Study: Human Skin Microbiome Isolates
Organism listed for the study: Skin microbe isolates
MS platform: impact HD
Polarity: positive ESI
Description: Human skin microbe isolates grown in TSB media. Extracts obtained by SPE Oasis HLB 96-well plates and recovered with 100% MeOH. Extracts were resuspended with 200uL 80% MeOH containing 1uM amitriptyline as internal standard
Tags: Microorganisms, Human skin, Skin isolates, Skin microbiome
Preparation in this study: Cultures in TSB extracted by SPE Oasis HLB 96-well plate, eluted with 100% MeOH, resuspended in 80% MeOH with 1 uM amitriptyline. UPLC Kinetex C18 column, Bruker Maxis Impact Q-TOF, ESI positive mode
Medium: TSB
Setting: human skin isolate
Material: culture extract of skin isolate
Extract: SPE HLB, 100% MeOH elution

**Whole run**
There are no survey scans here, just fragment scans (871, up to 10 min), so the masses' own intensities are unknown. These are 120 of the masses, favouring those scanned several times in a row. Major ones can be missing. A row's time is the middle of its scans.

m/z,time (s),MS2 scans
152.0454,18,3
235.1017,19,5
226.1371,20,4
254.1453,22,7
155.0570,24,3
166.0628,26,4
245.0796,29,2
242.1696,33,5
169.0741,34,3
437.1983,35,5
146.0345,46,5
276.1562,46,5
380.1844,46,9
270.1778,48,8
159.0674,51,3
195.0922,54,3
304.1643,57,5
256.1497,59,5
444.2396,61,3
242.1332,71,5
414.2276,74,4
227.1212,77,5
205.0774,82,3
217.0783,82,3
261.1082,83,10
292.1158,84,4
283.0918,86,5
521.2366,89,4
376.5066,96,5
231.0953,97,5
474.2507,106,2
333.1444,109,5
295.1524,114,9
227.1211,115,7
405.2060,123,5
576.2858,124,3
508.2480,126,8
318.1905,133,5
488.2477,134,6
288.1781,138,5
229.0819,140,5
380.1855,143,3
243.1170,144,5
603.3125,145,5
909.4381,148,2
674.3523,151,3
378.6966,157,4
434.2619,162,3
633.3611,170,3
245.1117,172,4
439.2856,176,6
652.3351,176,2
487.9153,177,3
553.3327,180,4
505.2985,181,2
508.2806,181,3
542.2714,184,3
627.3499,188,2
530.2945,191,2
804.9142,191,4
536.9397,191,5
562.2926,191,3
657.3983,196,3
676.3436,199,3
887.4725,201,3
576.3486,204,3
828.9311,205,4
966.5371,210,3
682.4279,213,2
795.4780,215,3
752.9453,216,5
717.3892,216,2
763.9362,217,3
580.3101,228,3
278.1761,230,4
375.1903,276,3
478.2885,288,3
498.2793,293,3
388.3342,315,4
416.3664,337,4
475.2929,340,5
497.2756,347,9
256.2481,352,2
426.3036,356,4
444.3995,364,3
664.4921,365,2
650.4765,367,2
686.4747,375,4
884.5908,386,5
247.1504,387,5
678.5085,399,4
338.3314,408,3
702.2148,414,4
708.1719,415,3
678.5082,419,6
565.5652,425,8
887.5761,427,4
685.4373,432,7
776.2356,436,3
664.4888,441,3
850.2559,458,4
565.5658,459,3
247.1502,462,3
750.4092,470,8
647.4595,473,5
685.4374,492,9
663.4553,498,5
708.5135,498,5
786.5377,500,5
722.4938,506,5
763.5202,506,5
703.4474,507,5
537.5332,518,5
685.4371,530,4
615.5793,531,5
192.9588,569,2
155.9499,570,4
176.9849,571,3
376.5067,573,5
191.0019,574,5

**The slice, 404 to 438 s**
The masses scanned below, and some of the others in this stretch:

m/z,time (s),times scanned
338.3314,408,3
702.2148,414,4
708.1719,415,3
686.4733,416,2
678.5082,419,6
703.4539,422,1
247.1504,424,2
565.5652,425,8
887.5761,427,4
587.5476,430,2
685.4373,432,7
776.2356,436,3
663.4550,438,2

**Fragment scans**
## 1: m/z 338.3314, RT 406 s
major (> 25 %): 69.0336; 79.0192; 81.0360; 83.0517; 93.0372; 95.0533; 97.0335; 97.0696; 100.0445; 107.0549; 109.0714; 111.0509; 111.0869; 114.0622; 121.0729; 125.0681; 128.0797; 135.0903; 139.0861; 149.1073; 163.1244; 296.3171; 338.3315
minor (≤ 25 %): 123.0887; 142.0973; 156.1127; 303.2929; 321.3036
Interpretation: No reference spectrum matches. No confident formula. Neutral losses: NH3 to 321.3036, H2O + NH3 to 303.2929. Fragments with one fitting formula: 69.0336 C4H5O+.

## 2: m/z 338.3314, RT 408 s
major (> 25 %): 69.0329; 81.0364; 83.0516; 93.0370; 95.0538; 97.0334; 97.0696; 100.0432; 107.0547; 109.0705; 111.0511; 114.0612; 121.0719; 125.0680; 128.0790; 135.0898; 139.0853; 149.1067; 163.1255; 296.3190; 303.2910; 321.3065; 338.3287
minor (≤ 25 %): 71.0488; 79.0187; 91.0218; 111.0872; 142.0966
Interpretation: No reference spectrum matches. No confident formula. Neutral losses: C2H2O to 296.3190. Fragments with one fitting formula: 71.0488 C4H7O+.

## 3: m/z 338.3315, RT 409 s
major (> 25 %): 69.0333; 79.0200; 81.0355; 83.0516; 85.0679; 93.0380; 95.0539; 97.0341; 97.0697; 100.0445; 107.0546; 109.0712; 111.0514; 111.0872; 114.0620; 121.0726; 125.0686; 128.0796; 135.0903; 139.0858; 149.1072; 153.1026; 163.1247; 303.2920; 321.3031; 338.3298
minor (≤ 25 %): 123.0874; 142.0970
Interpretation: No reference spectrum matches. No confident formula. Fragments with one fitting formula: 69.0333 C4H5O+.

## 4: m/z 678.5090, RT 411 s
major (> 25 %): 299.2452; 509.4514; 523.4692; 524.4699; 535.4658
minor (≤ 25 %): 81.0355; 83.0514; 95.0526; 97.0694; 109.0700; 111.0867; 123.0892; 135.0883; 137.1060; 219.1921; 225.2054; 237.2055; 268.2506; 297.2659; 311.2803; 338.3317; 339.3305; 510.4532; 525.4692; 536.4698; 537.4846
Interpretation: The ion is C36H73NO8P+.

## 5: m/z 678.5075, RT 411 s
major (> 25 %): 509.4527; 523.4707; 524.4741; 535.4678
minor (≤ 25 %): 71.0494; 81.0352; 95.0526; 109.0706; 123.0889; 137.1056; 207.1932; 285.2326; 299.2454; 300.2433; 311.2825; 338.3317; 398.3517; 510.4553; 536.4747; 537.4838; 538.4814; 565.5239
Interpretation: Likely formula C36H72NO8P ([M+H]+, ion C36H73NO8P+).

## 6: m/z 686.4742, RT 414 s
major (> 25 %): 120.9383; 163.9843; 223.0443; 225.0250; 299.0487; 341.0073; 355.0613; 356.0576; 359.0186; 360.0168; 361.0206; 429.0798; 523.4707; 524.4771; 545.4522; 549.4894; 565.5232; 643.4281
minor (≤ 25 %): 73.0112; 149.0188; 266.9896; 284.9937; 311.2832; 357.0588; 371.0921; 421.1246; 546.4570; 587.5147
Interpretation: Tentative composition C35H70NNaO8P+. This ion alone may not settle the call.

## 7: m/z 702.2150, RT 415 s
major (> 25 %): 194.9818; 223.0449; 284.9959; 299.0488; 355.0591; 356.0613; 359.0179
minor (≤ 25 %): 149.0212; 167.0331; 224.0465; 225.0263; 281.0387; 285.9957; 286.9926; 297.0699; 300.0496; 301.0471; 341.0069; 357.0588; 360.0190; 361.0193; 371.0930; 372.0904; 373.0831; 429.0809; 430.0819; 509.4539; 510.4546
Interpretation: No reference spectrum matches. Candidate ion formulas, none certain: C30H35F3N3O13+, score 0.86. If right, neutral C30H34F3N3O13, [M+H]+. If C30H35F3N3O13+: fragment formulas: 429.0809 C21H17O10+, 223.0449 C7H11O8+, 167.0331 C8H7O4+, 149.0212 C6H4F3O+.

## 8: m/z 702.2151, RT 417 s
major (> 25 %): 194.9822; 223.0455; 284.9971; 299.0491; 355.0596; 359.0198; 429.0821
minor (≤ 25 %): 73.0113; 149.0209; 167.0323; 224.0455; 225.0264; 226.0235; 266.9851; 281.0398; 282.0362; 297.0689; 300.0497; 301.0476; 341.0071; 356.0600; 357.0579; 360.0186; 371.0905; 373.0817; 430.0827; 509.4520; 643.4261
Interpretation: Formula only (level 4): C30H34F3N3O13, [M+H]+.
Peak formulas, by exact mass:
m/z 149.0209 C6H4F3O+
m/z 223.0455 C7H11O8+
m/z 284.9971 C7H4F3N2O7+

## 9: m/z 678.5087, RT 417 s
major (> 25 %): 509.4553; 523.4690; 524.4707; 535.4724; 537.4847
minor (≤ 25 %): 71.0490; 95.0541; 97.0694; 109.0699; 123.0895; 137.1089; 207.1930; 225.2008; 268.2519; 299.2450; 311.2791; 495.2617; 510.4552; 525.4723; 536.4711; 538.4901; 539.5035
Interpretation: Fragments are those of a phosphatidylethanolamine. Mass fits PE 31:0, C36H72NO8P, as [M+H]+.
Peak formulas, by exact mass:
m/z 71.0490 C4H7O+
m/z 509.4553 C32H61O4+
m/z 535.4724 C34H63O4+
m/z 539.5035 C34H67O4+

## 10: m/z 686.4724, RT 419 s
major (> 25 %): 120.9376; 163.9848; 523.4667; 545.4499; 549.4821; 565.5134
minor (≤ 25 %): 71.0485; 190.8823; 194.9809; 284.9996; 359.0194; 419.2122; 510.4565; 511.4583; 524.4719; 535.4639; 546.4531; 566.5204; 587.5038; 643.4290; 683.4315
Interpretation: Tentative composition C35H70NNaO8P+. This ion alone may not settle the call.

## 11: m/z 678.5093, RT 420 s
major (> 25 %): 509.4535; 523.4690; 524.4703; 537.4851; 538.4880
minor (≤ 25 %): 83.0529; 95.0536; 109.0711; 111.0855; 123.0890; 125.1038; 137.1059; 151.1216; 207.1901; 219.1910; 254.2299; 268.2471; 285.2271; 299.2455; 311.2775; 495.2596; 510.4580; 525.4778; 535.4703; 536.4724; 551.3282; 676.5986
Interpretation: Fragments are those of a phosphatidylethanolamine. Mass fits PE 31:0, C36H72NO8P, as [M+H]+.
Peak formulas, by exact mass:
m/z 535.4703 C34H63O4+

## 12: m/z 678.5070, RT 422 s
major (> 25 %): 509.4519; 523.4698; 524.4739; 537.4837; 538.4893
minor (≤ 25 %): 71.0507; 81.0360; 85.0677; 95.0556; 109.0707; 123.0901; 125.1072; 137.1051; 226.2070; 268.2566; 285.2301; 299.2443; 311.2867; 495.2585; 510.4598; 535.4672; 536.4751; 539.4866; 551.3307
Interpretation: The ion is C36H73NO8P+.

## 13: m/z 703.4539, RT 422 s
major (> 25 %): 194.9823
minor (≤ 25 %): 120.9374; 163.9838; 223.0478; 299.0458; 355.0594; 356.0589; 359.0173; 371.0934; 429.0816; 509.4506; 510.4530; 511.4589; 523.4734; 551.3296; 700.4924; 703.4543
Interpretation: Tentative composition C35H69NaO10P+.
Peak formulas, by exact mass:
m/z 523.4734 C33H63O4+
m/z 703.4543 C35H69NaO10P+ (precursor)

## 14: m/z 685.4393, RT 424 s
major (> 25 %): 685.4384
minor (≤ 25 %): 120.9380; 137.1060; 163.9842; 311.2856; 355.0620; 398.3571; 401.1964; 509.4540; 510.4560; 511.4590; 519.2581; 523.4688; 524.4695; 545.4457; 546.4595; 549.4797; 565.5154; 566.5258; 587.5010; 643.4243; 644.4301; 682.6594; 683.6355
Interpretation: Tentative composition C42H63NaO4P+. This ion alone may not settle the call.

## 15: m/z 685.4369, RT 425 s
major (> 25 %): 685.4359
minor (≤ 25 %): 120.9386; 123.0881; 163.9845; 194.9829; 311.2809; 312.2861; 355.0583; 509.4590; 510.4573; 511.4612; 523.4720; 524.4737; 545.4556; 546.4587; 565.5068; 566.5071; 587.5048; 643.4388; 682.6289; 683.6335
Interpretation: The ion is C42H63NaO4P+. This ion alone may not settle the call.

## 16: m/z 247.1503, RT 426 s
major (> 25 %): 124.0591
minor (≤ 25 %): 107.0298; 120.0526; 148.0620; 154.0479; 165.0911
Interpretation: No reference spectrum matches. No confident formula.

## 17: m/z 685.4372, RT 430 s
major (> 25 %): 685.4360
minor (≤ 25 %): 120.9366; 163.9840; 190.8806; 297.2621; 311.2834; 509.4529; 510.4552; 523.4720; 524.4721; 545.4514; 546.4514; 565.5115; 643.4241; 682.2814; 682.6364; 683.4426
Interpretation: The ion is C42H63NaO4P+. This ion alone may not settle the call.

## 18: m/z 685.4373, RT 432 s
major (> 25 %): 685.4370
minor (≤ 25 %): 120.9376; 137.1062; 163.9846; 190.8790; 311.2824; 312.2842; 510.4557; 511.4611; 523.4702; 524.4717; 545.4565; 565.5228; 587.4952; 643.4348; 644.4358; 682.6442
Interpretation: Tentative composition C37H67O7P2+. A better scan would help confirm this.

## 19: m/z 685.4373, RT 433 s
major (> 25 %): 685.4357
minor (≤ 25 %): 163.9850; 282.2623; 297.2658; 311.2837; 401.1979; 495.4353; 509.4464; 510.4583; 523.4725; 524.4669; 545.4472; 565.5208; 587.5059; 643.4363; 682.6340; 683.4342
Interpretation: Tentative composition C37H67O7P2+. A better scan would help confirm this.

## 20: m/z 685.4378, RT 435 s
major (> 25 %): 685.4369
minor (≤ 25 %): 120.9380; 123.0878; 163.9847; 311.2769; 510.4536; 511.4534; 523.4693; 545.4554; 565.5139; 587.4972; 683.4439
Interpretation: The ion is C42H63NaO4P+. This ion alone may not settle the call.

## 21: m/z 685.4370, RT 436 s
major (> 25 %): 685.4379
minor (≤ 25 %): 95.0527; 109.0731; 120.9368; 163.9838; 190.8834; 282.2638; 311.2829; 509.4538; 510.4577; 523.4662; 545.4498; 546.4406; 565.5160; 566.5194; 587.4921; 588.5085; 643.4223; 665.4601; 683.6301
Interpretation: The ion is C42H63NaO4P+. This ion alone may not settle the call.

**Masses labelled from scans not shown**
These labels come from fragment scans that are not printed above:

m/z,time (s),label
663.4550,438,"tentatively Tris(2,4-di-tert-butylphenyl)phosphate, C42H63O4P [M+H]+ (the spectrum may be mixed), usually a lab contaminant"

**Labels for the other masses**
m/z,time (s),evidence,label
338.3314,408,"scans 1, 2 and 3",unknown
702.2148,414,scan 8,probably C30H34F3N3O13 [M+H]+
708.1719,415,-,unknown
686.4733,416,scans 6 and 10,tentatively C35H70NNaO8P+
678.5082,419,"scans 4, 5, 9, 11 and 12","PE 31:0, C36H72NO8P [M+H]+"
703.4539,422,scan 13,tentatively C35H69NaO10P+
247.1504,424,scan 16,unknown
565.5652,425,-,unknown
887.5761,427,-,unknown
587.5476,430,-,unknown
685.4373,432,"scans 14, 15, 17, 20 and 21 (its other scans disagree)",tentatively C42H63NaO4P+
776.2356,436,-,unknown